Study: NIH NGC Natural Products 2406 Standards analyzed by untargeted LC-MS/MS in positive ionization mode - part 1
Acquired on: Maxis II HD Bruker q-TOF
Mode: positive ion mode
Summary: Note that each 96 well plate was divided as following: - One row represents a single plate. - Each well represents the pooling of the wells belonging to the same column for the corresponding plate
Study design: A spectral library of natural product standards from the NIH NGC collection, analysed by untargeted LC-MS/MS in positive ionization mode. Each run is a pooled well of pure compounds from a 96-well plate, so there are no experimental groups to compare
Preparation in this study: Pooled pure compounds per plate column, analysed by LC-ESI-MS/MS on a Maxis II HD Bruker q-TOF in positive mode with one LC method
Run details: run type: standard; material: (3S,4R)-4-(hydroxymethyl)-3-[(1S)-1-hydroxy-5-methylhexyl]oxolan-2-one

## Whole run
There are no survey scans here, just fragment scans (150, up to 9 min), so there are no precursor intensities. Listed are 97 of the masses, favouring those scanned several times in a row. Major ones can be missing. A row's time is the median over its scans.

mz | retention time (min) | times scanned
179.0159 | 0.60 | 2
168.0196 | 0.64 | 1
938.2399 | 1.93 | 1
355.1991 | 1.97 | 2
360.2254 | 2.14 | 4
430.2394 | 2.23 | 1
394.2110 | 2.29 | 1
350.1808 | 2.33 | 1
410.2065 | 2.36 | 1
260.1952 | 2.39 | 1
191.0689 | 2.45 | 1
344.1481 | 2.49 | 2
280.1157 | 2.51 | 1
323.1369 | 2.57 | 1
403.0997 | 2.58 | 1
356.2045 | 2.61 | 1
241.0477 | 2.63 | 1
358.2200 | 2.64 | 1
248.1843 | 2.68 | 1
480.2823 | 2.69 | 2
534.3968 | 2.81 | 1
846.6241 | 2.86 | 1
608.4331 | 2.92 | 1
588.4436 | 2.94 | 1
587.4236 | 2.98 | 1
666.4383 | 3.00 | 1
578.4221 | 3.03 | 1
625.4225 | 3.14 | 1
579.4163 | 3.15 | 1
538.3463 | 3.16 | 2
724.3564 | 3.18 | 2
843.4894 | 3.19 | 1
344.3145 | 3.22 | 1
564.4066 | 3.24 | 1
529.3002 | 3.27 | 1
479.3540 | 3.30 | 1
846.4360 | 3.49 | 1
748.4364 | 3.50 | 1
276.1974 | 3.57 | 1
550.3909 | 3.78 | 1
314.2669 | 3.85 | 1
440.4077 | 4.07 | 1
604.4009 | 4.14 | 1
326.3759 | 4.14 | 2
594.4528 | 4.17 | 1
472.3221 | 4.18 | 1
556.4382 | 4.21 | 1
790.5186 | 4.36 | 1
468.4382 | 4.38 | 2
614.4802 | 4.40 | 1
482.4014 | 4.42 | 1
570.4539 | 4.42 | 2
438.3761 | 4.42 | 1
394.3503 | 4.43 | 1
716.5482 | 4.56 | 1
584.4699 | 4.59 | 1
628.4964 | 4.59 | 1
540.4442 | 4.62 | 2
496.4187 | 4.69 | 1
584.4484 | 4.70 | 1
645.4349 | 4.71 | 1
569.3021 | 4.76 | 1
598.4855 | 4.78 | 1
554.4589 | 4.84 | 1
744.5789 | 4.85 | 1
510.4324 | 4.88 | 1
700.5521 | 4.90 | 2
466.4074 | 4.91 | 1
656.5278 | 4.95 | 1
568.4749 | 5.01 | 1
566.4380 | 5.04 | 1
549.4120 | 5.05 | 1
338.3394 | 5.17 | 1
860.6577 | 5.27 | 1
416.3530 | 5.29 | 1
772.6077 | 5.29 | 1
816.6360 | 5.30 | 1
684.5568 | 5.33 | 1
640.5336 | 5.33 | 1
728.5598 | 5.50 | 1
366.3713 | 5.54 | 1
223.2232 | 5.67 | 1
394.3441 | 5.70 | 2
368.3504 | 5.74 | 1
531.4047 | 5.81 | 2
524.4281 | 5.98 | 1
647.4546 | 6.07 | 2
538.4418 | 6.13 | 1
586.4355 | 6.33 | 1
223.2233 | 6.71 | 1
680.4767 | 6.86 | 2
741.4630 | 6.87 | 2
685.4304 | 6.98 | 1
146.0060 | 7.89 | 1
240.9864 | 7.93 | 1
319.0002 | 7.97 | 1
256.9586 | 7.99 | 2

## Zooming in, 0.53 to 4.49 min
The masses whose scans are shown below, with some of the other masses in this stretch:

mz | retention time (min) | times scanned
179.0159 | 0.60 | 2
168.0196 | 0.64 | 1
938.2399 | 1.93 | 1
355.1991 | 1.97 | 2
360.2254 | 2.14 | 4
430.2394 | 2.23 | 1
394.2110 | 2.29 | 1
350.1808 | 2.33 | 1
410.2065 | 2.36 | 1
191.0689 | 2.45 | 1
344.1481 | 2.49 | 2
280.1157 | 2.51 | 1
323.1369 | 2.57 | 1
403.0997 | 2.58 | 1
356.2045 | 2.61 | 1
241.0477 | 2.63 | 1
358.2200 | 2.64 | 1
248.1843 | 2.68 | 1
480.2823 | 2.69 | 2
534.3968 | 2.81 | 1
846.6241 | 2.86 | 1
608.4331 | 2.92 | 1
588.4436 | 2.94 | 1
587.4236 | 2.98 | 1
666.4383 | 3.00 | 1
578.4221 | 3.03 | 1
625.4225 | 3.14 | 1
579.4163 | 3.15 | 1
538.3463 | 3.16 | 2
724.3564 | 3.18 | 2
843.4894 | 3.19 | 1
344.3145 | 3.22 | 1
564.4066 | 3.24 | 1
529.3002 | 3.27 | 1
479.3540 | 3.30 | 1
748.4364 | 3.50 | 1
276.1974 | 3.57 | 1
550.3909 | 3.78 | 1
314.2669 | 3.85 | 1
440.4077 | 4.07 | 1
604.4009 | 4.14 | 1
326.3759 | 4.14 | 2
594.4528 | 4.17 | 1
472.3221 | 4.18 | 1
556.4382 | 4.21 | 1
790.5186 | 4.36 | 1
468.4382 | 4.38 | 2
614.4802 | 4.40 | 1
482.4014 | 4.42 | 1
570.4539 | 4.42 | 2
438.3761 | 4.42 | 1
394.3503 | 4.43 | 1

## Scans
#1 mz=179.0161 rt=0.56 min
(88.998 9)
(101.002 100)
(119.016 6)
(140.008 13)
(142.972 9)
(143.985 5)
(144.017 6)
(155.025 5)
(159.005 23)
Ion formula probably C4H12NaO2S2+. This scan alone may not settle the call.
Fragment ions:
101.002 = C2H6NaOS+

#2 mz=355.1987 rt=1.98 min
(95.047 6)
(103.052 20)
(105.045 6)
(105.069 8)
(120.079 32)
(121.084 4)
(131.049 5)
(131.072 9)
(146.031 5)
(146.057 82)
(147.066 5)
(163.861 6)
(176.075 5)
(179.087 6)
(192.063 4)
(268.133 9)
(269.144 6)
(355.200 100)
The ion is C21H27N2O3+.

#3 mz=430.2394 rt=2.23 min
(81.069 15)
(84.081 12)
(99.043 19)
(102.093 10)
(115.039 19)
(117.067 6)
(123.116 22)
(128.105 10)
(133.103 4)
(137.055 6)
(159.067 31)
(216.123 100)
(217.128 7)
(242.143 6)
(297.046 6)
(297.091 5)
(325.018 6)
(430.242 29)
[M+H]+ of C21H35NO8, probably COC(=O)CCC(=O)OCCN1C(C)(C)CC(OC(=O)CCC(=O)OC)CC1(C)C.
Candidates for C21H35NO8 [M+H]+, with the chance of each:
COC(=O)CCC(=O)OCCN1C(C)(C)CC(OC(=O)CCC(=O)OC)CC1(C)C 75%
none of these 25%
Fragment ions:
430.242 = C21H36NO8+ precursor
216.123 = C10H18NO4+
159.067 = C7H11O4+ (*CCOC(=O)CCC(=O)OC)
128.105 = C7H14NO+
123.116 = C9H15+
115.039 = C5H7O3+ (*C(=O)CCC(=O)OC)
102.093 = C5H12NO+
99.043 = C5H7O2+
84.081 = C5H10N+ tetrahydropyridinium (piperidine type)
81.069 = C6H9+

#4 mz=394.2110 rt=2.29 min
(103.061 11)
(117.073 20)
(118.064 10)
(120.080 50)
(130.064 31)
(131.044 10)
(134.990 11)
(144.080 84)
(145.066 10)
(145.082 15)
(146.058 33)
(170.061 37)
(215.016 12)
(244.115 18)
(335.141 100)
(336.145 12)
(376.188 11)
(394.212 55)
Ion formula probably C23H28N3O3+.
Fragment ions:
394.212 = C23H28N3O3+ precursor
335.141 = C20H19N2O3+
244.115 = C18H14N+
170.061 = C11H8NO+
146.058 = C4H8N3O3+
145.066 = C10H9O+
144.080 = C10H10N+
131.044 = C4H7N2O3+
130.064 = C9H8N+
120.080 = C8H10N+
118.064 = C8H8N+

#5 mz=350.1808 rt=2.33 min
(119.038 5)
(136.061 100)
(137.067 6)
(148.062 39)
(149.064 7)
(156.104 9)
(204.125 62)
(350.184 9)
C16H24N5O4+; most likely C16H23N5O4 as [M+H]+. No structure assigned.
Candidates for C16H23N5O4 [M+H]+, with the chance of each:
CC(C)=CCNc1ncnc2c1ncn2C1OC(C)C(O)C(O)C1O (in silico) 11%
none of these 89%
Fragment ions:
350.184 = C16H24N5O4+ precursor
204.125 = C10H14N5+

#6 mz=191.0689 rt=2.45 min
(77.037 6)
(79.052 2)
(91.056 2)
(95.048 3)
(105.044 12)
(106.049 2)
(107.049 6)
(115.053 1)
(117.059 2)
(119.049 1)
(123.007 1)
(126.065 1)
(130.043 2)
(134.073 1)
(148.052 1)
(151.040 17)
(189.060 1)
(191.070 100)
C11H11O3+; most likely C11H10O3 as [M+H]+. No structure assigned.
Candidates for C11H10O3 [M+H]+, with the chance of each:
7-Hydroxy-3,5-dimethyl-1H-isochromen-1-one, Cc1cc2c(C)cc(O)cc2c(=O)o1 42%
Cc1cc2cc(O)c(C)cc2c(=O)o1 (in silico) 4%
none of these 54%
Fragment ions:
191.070 = C11H11O3+ precursor
151.040 = C8H7O3+
119.049 = C8H7O+
115.053 = C9H7+
107.049 = C7H7O+
95.048 = C6H7O+
77.037 = C6H5+

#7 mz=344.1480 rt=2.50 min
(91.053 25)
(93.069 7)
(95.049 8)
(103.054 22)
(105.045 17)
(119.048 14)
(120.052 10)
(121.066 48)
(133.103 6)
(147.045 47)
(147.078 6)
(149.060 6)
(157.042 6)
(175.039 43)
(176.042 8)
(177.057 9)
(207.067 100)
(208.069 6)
The ion is C19H22NO5+. Class: Cinnamic acids and derivatives.
Fragment ions:
207.067 = C11H11O4+
175.039 = C10H7O3+
149.060 = C9H9O2+
147.045 = C9H7O2+
133.103 = C10H13+
121.066 = C8H9O+
119.048 = C8H7O+
103.054 = C8H7+
95.049 = C6H7O+
93.069 = C7H9+
91.053 = C7H7+

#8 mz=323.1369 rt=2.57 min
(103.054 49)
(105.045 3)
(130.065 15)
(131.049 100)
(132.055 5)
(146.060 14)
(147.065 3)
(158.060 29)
Tentatively O=C(C=Cc1ccccc1)NCCC1(O)C(=O)Nc2ccccc21 (C19H18N2O3, [M+H]+).
Candidates for C19H18N2O3 [M+H]+, with the chance of each:
O=C(C=Cc1ccccc1)NCCC1(O)C(=O)Nc2ccccc21 67%
none of these 33%
Fragment ions:
158.060 = C10H8NO+
146.060 = C9H8NO+
131.049 = C9H7O+
130.065 = C9H8N+
103.054 = C8H7+

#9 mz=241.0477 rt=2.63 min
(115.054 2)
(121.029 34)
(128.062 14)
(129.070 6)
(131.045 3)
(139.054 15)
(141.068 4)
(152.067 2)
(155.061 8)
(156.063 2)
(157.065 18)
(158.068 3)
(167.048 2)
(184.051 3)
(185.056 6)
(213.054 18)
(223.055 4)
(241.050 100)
The ion is C14H9O4+.
Fragment ions:
241.050 = C14H9O4+ precursor
213.054 = C13H9O3+
167.048 = C12H7O+
157.065 = C11H9O+
141.068 = C11H9+
139.054 = C11H7+
121.029 = C7H5O2+

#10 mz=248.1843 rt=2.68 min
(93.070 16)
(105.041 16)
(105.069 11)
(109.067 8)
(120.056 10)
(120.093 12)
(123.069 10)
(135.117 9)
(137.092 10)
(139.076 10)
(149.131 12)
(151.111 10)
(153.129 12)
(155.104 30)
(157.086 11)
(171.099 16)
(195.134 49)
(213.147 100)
The ion is C12H26NO4+.
Candidates for C12H22O4 [M+NH4]+, with the chance of each:
5-(hydroxymethyl)-3-(1-hydroxy-5-methylhexyl)oxolan-2-one, CC(C)CCCC(O)C1CC(CO)OC1=O 5%
CCCCCCC(O)C1CC(CO)OC1=O (in silico) 5%
none of these 90%
Fragment ions:
213.147 = C12H21O3+
153.129 = C10H17O+
151.111 = C10H15O+
149.131 = C11H17+
135.117 = C10H15+
105.069 = C8H9+
93.070 = C7H9+

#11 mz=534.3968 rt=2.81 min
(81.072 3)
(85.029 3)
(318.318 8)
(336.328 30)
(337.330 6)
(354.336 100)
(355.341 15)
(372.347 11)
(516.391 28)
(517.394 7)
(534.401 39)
C28H56NO8+; most likely C28H55NO8 as [M+H]+. No structure assigned.
Fragment ions:
534.401 = C28H56NO8+ precursor
516.391 = C28H54NO7+
372.347 = C22H46NO3+
354.336 = C22H44NO2+
336.328 = C22H42NO+

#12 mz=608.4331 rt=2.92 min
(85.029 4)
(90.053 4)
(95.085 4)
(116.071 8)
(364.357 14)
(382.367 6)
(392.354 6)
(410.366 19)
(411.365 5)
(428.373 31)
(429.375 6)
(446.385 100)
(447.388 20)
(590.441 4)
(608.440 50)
C31H62NO10+; most likely C31H61NO10 as [M+H]+. No structure assigned. Class: Fatty Acyls.
Fragment ions:
608.440 = C31H62NO10+ precursor
446.385 = C25H52NO5+
428.373 = C25H50NO4+
411.365 = C29H47O+
410.366 = C25H48NO3+
382.367 = C24H48NO2+
364.357 = C24H46NO+
116.071 = C5H10NO2+
90.053 = C3H8NO2+

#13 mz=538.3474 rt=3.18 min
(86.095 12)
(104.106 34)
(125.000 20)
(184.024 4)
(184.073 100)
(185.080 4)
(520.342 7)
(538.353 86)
Probably LPC 18:1;O, C26H52NO8P, as [M+H]+.
Fragment ions:
538.353 = C26H53NO8P+ precursor
520.342 = C26H51NO7P+
184.073 = C5H15NO4P+
125.000 = C2H6O4P+
104.106 = C5H14NO+
86.095 = C5H12N+

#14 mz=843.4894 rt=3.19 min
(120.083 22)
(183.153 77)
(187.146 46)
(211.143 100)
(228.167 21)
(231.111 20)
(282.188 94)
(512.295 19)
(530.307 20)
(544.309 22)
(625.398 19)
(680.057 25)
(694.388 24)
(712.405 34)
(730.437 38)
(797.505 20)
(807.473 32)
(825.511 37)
Ion formula probably C42H71N2O15+. Another ion of the same compound would help confirm this.
Fragment ions:
807.473 = C42H67N2O13+
730.437 = C37H64NO13+
544.309 = C27H46NO10+
530.307 = C30H44NO7+
211.143 = C11H19N2O2+

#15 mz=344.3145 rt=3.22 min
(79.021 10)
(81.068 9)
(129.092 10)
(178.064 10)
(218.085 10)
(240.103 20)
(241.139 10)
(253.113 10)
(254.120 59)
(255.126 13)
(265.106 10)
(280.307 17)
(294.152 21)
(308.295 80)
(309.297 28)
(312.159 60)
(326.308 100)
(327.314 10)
A weak lead: Cer 20:0;O2, C20H41NO3, [M+H]+.

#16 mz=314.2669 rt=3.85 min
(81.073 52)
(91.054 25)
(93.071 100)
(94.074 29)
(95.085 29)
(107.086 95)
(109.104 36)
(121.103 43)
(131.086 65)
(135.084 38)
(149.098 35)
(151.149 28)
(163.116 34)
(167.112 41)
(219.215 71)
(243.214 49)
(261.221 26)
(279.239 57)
Ion formula probably C18H36NO3+. Much of the strong signal is not assigned to this ion.

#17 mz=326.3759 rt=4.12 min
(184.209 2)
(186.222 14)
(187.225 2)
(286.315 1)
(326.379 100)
[M]+ of C22H48N; probably Didecyl-dimethylammonium, CCCCCCCCCC[N+](C)(C)CCCCCCCCCC or a near isomer. Class: Organonitrogen compounds. This scan alone may not settle the call.
Fragment ions:
326.379 = C22H48N+ precursor
186.222 = C12H28N+

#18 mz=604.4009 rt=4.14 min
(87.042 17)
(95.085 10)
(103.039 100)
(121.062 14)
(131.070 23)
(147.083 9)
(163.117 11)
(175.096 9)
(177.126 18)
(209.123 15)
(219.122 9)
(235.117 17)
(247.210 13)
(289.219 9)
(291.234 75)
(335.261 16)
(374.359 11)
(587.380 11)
Ion formula probably C31H58NO10+. This scan alone may not settle the call.
Fragment ions:
587.380 = C31H55O10+
374.359 = C22H48NO3+
335.261 = C21H35O3+
291.234 = C19H31O2+
289.219 = C19H29O2+
235.117 = C10H19O6+
219.122 = C10H19O5+
177.126 = C12H17O+
175.096 = C8H15O4+
131.070 = C6H11O3+
103.039 = C4H7O3+
95.085 = C7H11+
87.042 = C4H7O2+

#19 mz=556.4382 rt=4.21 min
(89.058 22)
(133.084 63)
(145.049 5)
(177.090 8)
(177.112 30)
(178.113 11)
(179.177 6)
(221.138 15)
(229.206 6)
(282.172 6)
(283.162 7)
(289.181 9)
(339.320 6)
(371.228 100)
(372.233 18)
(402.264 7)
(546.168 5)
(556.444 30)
[M+NH4]+ of C28H58O9; probably Octaethylene glycol monododecyl ether, CCCCCCCCCCCCOCCOCCOCCOCCOCCOCCOCCOCCO or a near isomer. Class: Organooxygen compounds.
Fragment ions:
556.444 = C28H62NO9+ precursor
371.228 = C16H35O9+
289.181 = C18H25O3+
282.172 = C15H24NO4+
221.138 = C10H21O5+
177.112 = C8H17O4+
177.090 = C11H13O2+
145.049 = C6H9O4+
89.058 = C4H9O2+

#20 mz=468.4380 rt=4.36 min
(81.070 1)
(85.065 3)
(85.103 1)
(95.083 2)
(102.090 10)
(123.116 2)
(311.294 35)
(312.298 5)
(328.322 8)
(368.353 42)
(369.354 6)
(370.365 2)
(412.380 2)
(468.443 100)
[M+H]+ of C29H57NO3; a weak lead is CCCCCCCCCCCCCCCCCC(=O)OCCN1C(C)(C)CC(O)CC1(C)C or something close to it.
Fragment ions:
468.443 = C29H58NO3+ precursor
412.380 = C25H50NO3+
368.353 = C23H46NO2+
328.322 = C20H42NO2+
311.294 = C20H39O2+
123.116 = C9H15+
102.090 = C5H12NO+
85.065 = C5H9O+

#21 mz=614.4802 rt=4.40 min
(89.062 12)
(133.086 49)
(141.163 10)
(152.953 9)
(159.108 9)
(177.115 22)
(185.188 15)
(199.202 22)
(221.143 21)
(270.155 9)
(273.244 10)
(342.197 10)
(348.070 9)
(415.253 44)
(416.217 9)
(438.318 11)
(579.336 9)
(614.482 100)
Ion formula probably C38H64NO5+.

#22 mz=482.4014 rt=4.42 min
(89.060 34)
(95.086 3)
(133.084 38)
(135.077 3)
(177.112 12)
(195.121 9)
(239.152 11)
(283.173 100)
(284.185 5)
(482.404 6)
C25H56NO7+; most likely C25H52O7 as [M+NH4]+. No structure assigned.
Candidates for C25H52O7 [M+NH4]+, with the chance of each:
CCCCCCCCCCCCCOCCOCCOCCOCCOCCOCCO 24%
CCCCCCCCCCCC(C)OCCOCCOCCOCCOCCOCCO (in silico) 8%
none of these 68%
Fragment ions:
482.404 = C25H56NO7+ precursor
283.173 = C12H27O7+
195.121 = C8H19O5+

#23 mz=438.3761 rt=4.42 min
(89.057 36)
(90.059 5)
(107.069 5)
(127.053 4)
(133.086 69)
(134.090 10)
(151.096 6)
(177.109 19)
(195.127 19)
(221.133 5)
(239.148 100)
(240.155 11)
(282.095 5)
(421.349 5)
C23H52NO6+; most likely C23H48O6 as [M+NH4]+. No structure assigned. Class: Organooxygen compounds.
Candidates for C23H48O6 [M+NH4]+, with the chance of each:
2-[2-[2-[2-(2-tridecoxyethoxy)ethoxy]ethoxy]ethoxy]ethanol, CCCCCCCCCCCCCOCCOCCOCCOCCOCCO 13%
CCCCCCCCCCCC(C)OCCOCCOCCOCCOCCO (in silico) 8%
CCCCCCCC(CCCCC)OCCOCCOCCOCCOCCO 3%
none of these 76%
Fragment ions:
421.349 = C23H49O6+
239.148 = C10H23O6+
151.096 = C6H15O4+
107.069 = C4H11O3+

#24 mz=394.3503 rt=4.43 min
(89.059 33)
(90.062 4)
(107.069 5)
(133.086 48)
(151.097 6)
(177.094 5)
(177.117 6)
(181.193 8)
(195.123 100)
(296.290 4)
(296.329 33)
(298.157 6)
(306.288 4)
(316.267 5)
The ion is C21H48NO5+. Class: Organooxygen compounds.
Fragment ions:
296.329 = C20H42N+
195.123 = C8H19O5+
181.193 = C13H25+
151.097 = C6H15O4+
107.069 = C4H11O3+

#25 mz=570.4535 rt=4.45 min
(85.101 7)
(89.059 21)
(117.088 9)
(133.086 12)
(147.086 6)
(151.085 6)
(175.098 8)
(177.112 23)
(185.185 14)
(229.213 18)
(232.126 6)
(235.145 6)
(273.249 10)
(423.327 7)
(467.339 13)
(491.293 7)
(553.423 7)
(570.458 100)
Ion formula probably C29H64NO9+. This scan alone may not settle the call.

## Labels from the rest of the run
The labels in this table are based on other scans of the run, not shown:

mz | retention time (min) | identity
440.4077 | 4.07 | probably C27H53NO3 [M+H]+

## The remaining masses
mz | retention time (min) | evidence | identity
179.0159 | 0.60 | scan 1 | tentatively C4H12NaO2S2+
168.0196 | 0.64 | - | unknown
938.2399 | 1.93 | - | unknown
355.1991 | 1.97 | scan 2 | probably C21H27N2O3+
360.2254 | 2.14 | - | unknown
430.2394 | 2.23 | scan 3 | likely COC(=O)CCC(=O)OCCN1C(C)(C)CC(OC(=O)CCC(=O)OC)CC1(C)C, C21H35NO8 [M+H]+, usually a lab contaminant
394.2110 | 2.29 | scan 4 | tentatively C23H28N3O3+
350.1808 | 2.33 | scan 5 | probably C16H23N5O4 [M+H]+
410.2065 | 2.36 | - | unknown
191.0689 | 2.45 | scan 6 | probably C11H10O3 [M+H]+
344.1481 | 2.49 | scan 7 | C19H22NO5+
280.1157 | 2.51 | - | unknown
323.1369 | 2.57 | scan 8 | tentatively O=C(C=Cc1ccccc1)NCCC1(O)C(=O)Nc2ccccc21, C19H18N2O3 [M+H]+
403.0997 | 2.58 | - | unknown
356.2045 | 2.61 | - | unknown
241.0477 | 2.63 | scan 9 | C14H9O4+
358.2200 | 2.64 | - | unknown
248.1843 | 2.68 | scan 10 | C12H26NO4+
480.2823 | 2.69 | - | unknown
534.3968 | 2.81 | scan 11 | probably C28H55NO8 [M+H]+
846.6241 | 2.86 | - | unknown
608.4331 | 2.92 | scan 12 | probably C31H61NO10 [M+H]+
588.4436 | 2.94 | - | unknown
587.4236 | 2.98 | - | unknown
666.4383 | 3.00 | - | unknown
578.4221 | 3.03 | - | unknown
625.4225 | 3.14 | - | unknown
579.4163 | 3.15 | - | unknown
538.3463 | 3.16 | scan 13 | likely LPC 18:1;O, C26H52NO8P [M+H]+
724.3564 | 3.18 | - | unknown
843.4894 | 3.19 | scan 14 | tentatively C42H71N2O15+
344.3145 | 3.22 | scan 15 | tentatively Cer 20:0;O2, C20H41NO3 [M+H]+
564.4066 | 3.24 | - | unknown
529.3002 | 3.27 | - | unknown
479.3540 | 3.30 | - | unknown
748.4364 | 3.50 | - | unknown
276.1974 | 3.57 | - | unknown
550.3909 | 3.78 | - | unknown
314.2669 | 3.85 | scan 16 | tentatively C18H36NO3+ (the spectrum may be mixed)
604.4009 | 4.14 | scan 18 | tentatively C31H58NO10+
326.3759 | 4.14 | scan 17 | likely Didecyl-dimethylammonium or an isomer, C22H48N [M]+, usually a lab contaminant
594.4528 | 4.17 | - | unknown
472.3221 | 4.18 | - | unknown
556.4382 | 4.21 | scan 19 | likely Octaethylene glycol monododecyl ether or an isomer, C28H58O9 [M+NH4]+, usually a lab contaminant
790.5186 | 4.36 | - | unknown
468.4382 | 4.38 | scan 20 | tentatively CCCCCCCCCCCCCCCCCC(=O)OCCN1C(C)(C)CC(O)CC1(C)C or an isomer, C29H57NO3 [M+H]+, usually a lab contaminant
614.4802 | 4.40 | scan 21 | tentatively C38H64NO5+
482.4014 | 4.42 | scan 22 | probably C25H52O7 [M+NH4]+
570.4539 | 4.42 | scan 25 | tentatively C29H64NO9+
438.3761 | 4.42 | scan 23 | probably C23H48O6 [M+NH4]+
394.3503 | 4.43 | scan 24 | C21H48NO5+